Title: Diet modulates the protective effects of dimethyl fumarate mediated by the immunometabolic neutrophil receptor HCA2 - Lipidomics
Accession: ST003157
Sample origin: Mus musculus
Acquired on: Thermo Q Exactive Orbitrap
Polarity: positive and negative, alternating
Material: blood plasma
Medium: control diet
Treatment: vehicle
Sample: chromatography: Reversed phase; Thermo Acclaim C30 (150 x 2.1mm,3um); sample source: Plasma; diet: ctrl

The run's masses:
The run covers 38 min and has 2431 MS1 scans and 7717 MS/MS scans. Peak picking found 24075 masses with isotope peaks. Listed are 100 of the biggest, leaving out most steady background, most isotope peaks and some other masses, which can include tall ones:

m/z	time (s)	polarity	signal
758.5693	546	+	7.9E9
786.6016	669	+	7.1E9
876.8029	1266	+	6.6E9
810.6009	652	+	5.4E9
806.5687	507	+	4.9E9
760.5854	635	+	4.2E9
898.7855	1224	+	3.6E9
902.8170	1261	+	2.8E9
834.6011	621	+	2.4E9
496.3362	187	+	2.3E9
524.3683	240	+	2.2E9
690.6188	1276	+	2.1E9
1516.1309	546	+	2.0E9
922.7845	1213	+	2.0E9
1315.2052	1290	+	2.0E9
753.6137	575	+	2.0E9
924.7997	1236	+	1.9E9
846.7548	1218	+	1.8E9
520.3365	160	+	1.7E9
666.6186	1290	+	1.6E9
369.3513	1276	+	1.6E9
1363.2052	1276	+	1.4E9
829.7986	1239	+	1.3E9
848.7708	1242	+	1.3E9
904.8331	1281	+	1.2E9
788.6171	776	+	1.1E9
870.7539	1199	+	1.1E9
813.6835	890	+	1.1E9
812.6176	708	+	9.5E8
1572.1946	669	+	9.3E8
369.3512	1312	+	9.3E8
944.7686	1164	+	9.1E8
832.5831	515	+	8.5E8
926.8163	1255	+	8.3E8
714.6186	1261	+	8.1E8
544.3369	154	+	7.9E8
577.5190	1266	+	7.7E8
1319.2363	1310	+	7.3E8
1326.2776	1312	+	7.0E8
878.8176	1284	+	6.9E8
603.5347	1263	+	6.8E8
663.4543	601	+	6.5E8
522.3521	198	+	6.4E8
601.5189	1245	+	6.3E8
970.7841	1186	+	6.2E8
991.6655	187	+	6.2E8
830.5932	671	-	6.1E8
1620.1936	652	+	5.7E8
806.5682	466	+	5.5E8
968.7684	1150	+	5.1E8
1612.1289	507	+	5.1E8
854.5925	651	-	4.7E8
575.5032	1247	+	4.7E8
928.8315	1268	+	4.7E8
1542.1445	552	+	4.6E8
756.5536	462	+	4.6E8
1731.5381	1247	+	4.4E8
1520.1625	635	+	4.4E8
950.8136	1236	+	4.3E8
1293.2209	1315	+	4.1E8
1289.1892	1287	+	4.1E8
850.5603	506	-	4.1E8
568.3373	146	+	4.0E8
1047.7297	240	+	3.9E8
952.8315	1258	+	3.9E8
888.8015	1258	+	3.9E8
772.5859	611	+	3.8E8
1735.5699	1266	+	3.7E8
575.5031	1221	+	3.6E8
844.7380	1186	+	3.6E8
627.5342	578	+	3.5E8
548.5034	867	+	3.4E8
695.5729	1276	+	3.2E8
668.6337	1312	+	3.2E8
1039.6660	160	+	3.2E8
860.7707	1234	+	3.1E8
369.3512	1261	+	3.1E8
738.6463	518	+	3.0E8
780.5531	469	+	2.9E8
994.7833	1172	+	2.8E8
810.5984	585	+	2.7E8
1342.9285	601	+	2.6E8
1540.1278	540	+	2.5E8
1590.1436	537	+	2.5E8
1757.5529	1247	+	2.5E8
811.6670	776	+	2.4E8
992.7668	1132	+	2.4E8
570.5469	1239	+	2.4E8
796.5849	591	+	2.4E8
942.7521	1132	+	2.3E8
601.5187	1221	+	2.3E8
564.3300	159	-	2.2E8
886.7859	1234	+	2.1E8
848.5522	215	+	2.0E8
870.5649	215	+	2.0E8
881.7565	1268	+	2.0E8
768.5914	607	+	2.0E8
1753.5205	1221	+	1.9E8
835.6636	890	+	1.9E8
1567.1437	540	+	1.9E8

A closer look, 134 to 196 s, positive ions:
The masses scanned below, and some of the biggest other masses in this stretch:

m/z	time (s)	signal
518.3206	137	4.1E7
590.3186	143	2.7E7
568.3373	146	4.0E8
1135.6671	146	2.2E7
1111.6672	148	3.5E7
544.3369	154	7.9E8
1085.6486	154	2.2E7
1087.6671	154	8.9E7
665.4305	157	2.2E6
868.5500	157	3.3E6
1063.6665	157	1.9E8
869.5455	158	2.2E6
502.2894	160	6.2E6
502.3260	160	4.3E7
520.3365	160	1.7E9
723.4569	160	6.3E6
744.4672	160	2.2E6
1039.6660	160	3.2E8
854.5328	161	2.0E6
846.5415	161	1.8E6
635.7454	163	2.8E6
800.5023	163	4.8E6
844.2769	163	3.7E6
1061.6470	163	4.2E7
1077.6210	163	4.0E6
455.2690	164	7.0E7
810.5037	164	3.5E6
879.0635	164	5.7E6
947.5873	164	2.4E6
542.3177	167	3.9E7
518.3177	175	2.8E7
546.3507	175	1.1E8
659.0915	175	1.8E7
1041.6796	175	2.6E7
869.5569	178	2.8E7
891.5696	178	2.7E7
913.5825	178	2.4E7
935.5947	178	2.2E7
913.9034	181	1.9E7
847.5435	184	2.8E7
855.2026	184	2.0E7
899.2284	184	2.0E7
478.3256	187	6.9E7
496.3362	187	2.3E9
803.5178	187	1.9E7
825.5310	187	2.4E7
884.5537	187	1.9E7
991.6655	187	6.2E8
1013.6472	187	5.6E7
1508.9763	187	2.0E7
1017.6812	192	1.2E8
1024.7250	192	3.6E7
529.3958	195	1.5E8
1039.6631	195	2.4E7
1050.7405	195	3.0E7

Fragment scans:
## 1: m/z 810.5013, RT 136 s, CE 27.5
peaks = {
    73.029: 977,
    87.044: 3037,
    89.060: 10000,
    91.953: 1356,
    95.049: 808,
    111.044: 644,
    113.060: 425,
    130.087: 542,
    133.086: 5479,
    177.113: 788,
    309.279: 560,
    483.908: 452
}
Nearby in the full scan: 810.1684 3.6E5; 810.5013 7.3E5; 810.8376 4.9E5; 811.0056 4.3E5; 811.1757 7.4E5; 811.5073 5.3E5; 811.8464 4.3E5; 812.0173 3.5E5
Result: Fragments with one fitting formula: 89.060 C4H9O2+, 87.044 C4H7O2+, 73.029 C3H5O2+. No confident formula. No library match. The spectrum may be mixed.

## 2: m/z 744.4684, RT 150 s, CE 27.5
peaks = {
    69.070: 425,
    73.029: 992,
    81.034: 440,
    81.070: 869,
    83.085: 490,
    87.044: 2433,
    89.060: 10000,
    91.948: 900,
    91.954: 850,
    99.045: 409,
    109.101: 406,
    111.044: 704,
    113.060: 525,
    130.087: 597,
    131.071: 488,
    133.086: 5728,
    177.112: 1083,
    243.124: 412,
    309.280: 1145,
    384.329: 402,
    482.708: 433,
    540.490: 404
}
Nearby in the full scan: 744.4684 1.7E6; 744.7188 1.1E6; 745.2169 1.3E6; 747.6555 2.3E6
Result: Fragments with one fitting formula: 89.060 C4H9O2+, 87.044 C4H7O2+, 81.070 C6H9+, 73.029 C3H5O2+. No confident formula. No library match.

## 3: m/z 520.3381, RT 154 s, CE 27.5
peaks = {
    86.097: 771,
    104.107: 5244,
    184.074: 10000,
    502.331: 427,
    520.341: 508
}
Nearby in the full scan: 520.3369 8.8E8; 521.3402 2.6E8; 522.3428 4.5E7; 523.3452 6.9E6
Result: Lipid: LPC 18:2 (C26H50NO7P, [M+H]+).
Peaks:
- 86.097 C5H12N+
- 104.107 C5H14NO+
- 184.074 C5H15NO4P+
- 502.331 C26H49NO6P+ (H2O lost)
- 520.341 C26H51NO7P+ precursor

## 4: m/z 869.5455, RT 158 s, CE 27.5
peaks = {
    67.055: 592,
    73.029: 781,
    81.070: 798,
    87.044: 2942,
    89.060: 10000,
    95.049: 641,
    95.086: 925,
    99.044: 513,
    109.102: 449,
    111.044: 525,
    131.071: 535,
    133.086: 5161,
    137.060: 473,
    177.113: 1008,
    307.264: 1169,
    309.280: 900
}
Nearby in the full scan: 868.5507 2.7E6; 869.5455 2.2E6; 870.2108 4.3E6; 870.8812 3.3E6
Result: Fragments with one fitting formula: 95.086 C7H11+, 89.060 C4H9O2+, 87.044 C4H7O2+, 81.070 C6H9+, 73.029 C3H5O2+, 67.055 C5H7+. No confident formula. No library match.

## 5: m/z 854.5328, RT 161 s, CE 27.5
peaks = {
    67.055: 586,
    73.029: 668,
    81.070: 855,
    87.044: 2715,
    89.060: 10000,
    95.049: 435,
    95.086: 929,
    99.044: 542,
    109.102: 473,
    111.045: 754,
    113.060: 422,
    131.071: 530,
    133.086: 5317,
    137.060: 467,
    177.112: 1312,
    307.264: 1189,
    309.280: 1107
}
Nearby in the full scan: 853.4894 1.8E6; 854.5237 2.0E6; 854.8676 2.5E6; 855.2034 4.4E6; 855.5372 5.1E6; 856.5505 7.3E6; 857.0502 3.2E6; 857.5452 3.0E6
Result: Fragments with one fitting formula: 95.086 C7H11+, 89.060 C4H9O2+, 87.044 C4H7O2+, 81.070 C6H9+, 73.029 C3H5O2+, 67.055 C5H7+. No confident formula. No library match.

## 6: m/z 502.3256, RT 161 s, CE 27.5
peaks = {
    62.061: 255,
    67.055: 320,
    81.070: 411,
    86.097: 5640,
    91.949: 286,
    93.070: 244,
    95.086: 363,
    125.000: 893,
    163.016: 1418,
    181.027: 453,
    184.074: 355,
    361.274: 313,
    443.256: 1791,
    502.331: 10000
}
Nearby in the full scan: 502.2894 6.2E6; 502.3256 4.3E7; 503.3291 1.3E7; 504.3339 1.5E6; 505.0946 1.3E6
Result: Ion C26H49NO6P+, likely [M+H]+ of C26H48NO6P; structure open. (p = 0.71). Class: Glycerophospholipids.
Peaks:
- 62.061 C2H8NO+
- 67.055 C5H7+
- 81.070 C6H9+
- 86.097 C5H12N+
- 93.070 C7H9+
- 95.086 C7H11+
- 125.000 C2H6O4P+
- 163.016 C5H8O4P+
- 181.027 C5H10O5P+
- 184.074 C5H15NO4P+
- 361.274 C23H37O3+
- 443.256 C23H40O6P+ (C3H9N lost)
- 502.331 C26H49NO6P+ precursor

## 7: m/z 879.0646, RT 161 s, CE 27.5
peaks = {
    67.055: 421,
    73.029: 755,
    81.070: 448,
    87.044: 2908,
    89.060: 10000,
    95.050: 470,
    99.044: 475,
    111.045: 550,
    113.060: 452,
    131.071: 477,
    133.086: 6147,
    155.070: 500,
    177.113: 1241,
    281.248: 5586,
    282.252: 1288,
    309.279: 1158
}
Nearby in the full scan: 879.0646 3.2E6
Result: Fragments with one fitting formula: 89.060 C4H9O2+, 87.044 C4H7O2+, 73.029 C3H5O2+. No confident formula. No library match.

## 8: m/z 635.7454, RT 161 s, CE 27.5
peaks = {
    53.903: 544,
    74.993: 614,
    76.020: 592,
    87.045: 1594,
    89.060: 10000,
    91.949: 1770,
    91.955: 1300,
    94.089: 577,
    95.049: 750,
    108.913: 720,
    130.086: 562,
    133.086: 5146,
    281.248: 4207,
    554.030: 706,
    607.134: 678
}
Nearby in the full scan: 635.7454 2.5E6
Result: Fragments with one fitting formula: 89.060 C4H9O2+, 87.045 C4H7O2+. No confident formula. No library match.

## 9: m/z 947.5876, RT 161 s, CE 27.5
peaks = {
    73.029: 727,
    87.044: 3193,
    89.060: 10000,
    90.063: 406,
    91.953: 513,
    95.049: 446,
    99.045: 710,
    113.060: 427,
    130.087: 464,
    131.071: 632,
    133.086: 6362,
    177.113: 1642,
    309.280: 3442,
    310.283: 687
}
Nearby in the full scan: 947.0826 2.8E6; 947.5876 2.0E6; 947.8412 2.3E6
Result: Fragments with one fitting formula: 89.060 C4H9O2+, 87.044 C4H7O2+, 73.029 C3H5O2+. No confident formula. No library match. The spectrum may be mixed.

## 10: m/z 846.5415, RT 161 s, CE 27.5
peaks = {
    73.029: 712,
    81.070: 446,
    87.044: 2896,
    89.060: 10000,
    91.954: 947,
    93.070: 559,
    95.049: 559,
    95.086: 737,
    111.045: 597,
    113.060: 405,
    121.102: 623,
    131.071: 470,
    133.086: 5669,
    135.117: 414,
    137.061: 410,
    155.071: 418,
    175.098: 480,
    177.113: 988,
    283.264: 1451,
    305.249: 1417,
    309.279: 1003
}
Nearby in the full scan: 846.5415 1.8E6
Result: Fragments with one fitting formula: 121.102 C9H13+, 95.086 C7H11+, 93.070 C7H9+, 89.060 C4H9O2+, 87.044 C4H7O2+, 73.029 C3H5O2+. No confident formula. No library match.

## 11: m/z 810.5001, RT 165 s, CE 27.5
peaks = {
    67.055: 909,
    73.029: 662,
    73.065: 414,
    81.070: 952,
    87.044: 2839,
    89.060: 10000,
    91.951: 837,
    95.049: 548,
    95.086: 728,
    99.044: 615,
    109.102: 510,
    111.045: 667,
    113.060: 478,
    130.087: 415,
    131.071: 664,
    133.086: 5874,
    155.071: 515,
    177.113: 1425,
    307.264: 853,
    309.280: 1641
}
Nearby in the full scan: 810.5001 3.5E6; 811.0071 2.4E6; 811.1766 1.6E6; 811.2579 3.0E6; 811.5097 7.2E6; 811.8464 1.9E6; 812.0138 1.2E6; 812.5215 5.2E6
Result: Fragments with one fitting formula: 109.102 C8H13+, 95.086 C7H11+, 89.060 C4H9O2+, 87.044 C4H7O2+, 81.070 C6H9+, 73.029 C3H5O2+, 67.055 C5H7+. No confident formula. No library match.

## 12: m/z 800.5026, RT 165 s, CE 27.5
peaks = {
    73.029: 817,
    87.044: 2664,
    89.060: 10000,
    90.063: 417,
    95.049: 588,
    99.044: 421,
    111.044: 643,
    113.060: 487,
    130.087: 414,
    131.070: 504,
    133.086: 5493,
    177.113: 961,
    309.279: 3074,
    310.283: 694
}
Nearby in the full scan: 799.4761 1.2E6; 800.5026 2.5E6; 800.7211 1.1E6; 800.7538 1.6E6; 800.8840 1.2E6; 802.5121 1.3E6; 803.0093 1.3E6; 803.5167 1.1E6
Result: Fragments with one fitting formula: 89.060 C4H9O2+, 87.044 C4H7O2+, 73.029 C3H5O2+. No confident formula. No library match. The spectrum may be mixed.

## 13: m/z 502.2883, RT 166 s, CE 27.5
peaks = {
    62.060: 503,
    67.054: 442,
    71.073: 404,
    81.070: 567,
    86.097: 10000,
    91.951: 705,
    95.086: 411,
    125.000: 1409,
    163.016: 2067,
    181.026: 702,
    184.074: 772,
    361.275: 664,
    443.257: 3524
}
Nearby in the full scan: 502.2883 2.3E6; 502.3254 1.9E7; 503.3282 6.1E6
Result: Best ion formula, uncertain: C25H45NO7P+. (p = 0.80) Class: Glycerophospholipids. The spectrum may be mixed.
Peaks:
- 62.060 C2H8NO+
- 67.054 C5H7+
- 81.070 C6H9+
- 86.097 C5H12N+
- 95.086 C7H11+
- 125.000 C2H6O4P+
- 163.016 C5H8O4P+
- 181.026 C5H10O5P+
- 184.074 C5H15NO4P+
- 361.275 C23H37O3+
- 443.257 C23H40O6P+ (C2H5NO lost)

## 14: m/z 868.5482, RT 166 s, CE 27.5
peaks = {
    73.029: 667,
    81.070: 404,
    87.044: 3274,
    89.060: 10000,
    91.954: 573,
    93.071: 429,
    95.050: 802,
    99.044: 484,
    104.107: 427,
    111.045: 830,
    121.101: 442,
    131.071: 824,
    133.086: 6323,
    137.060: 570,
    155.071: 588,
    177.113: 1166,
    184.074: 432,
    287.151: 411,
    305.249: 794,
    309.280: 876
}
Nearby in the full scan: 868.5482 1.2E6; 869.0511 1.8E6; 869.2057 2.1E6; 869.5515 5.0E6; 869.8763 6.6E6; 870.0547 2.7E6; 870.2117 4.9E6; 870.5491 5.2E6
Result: Fragments with one fitting formula: 89.060 C4H9O2+, 87.044 C4H7O2+, 73.029 C3H5O2+. No confident formula. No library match.

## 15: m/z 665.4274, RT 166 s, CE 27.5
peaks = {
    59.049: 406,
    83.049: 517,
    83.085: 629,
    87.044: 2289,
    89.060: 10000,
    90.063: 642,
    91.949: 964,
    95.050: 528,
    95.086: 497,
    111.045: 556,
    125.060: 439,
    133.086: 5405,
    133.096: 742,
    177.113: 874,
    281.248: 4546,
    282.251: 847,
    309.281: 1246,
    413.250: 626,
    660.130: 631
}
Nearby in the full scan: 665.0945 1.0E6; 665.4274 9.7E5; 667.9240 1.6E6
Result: Fragments with one fitting formula: 89.060 C4H9O2+, 87.044 C4H7O2+, 83.085 C6H11+. Candidate ion formulas, none certain: C37H61O10+ 0.20. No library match. The spectrum may be mixed.

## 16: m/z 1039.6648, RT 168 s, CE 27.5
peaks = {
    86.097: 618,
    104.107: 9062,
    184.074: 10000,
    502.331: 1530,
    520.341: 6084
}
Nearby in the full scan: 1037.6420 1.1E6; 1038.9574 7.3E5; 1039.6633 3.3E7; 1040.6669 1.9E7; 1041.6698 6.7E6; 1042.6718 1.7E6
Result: This mass peaks at the same time as that of scan 3, and together they fit one molecule, C26H50NO7P, as [M+H]+ there and [2M+H]+ here. The ion is then C52H101N2O14P2+.
Peaks:
- 86.097 C5H12N+
- 104.107 C5H14NO+
- 184.074 C5H15NO4P+

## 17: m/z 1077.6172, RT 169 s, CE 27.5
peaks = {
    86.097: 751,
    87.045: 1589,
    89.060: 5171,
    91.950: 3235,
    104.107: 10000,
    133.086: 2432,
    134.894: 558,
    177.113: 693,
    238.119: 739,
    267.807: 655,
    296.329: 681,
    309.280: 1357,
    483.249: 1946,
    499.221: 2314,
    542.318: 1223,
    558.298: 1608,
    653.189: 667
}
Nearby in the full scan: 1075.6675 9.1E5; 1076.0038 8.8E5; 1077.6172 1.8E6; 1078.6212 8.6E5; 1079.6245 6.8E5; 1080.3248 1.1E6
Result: Best ion formula, uncertain: C52H100KN2O14P2+. Another ion of the same compound would help confirm this. (p = 0.53).
Peaks:
- 86.097 C5H12N+
- 87.045 C4H7O2+
- 104.107 C5H14NO+
- 309.280 C20H37O2+
- 653.189 C25H44KO13P2+

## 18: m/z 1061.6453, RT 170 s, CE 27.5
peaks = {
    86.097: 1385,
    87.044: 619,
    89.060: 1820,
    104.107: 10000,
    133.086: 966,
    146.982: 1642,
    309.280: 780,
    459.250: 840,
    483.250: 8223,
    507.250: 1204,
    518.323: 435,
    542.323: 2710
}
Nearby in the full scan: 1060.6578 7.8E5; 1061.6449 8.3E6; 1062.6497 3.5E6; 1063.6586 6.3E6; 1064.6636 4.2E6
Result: This mass peaks at the same time as that of scan 3, and the two masses fit one molecule, C26H50NO7P, as [M+H]+ there and [2M+Na]+ here. Tentatively the lipid LPC 18:2 (C26H50NO7P, [2M+Na]+). Another ion of the same compound would help confirm this. (p = 0.68).
Peaks:
- 86.097 C5H12N+
- 87.044 C4H7O2+
- 104.107 C5H14NO+
- 146.982 C2H5NaO4P+
- 309.280 C20H37O2+

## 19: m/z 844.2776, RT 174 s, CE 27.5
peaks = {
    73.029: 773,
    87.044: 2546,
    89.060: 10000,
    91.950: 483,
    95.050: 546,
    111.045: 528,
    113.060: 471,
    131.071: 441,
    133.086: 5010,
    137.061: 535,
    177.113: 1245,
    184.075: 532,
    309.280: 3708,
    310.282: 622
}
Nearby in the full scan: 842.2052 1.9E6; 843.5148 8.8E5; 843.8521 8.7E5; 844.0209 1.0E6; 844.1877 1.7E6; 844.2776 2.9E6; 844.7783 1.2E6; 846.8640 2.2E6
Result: Fragments with one fitting formula: 89.060 C4H9O2+, 87.044 C4H7O2+, 73.029 C3H5O2+. No confident formula. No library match. The spectrum may be mixed.

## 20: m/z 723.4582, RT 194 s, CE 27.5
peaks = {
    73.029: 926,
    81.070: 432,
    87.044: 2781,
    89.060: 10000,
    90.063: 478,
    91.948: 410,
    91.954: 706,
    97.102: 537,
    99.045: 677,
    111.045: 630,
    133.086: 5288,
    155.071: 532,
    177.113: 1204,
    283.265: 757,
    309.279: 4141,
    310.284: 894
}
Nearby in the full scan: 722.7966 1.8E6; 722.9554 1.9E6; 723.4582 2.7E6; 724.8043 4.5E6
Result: Fragments with one fitting formula: 97.102 C7H13+, 89.060 C4H9O2+, 87.044 C4H7O2+, 73.029 C3H5O2+. No confident formula. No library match.

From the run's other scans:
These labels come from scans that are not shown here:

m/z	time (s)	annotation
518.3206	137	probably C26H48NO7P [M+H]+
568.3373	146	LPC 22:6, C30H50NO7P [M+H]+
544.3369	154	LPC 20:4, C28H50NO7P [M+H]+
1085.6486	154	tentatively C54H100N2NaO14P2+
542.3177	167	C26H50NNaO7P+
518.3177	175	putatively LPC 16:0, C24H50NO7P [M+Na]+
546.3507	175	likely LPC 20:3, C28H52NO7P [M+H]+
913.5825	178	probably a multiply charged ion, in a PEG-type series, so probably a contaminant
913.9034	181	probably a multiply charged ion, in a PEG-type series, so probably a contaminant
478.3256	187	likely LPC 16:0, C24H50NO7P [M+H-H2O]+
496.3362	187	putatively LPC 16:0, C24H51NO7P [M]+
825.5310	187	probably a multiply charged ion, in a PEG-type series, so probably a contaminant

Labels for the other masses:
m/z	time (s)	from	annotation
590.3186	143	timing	probably [M+Na]+ of the molecule that gives 568.3373 (LPC 22:6)
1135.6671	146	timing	probably [2M+H]+ of the molecule that gives 568.3373 (LPC 22:6)
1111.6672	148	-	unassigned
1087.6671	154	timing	probably [2M+H]+ of the molecule that gives 544.3369 (LPC 20:4)
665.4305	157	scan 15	unassigned
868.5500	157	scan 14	unassigned
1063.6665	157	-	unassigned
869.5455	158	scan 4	unassigned
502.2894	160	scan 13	tentatively C25H45NO7P+ (the spectrum may be mixed)
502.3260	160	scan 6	probably C26H48NO6P [M+H]+
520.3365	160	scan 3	LPC 18:2, C26H50NO7P [M+H]+
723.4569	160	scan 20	unassigned
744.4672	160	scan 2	unassigned
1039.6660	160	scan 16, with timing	probably [2M+H]+ of the molecule that gives 520.3365 (LPC 18:2)
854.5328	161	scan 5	unassigned
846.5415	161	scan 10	unassigned
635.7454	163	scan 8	unassigned
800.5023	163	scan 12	unassigned
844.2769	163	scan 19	unassigned
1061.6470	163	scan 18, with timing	probably [2M+Na]+ of the molecule that gives 520.3365 (LPC 18:2)
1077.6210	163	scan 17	tentatively C52H100KN2O14P2+
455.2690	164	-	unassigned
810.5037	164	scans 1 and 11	unassigned
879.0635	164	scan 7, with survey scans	probably an isotope peak of 878.5612
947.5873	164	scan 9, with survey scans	probably an isotope peak of 947.0807
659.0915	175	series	likely a PEG-type polymer or detergent, one of a series with steps of C2H4O
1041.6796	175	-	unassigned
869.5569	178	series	likely a PEG-type polymer or detergent, one of a series with steps of C2H4O
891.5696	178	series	likely a PEG-type polymer or detergent, one of a series with steps of C2H4O
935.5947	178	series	likely a PEG-type polymer or detergent, one of a series with steps of C2H4O
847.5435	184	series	likely a PEG-type polymer or detergent, one of a series with steps of C2H4O
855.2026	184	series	likely a PEG-type polymer or detergent, one of a series with steps of C2H4O
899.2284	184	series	likely a PEG-type polymer or detergent, one of a series with steps of C2H4O
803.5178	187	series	likely a PEG-type polymer or detergent, one of a series with steps of C2H4O
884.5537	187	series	likely a PEG-type polymer or detergent, one of a series with steps of C2H4O
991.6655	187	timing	probably [2M+H]+ of the molecule that gives 478.3256 (likely LPC 16:0)
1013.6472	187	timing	probably [2M+Na]+ of the molecule that gives 478.3256 (likely LPC 16:0)
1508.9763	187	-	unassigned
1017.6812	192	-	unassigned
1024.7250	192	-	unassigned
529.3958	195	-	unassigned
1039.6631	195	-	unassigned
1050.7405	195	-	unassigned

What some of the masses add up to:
- At 146 s, 3 masses probably come from one molecule, LPC 22:6 (C30H50NO7P): 568.3373 [M+H]+, 590.3186 [M+Na]+ and 1135.6671 [2M+H]+.
- At 154 s, 2 masses probably come from one molecule, LPC 20:4 (C28H50NO7P): 544.3369 [M+H]+ and 1087.6671 [2M+H]+.
- At 160 s, 3 masses probably come from one molecule, LPC 18:2 (C26H50NO7P): 520.3365 [M+H]+, 1039.6660 [2M+H]+ and 1061.6470 [2M+Na]+.
- At 187 s, 3 masses probably come from one molecule, likely LPC 16:0 (C24H50NO7P): 478.3256 [M+H-H2O]+, 991.6655 [2M+H]+ and 1013.6472 [2M+Na]+.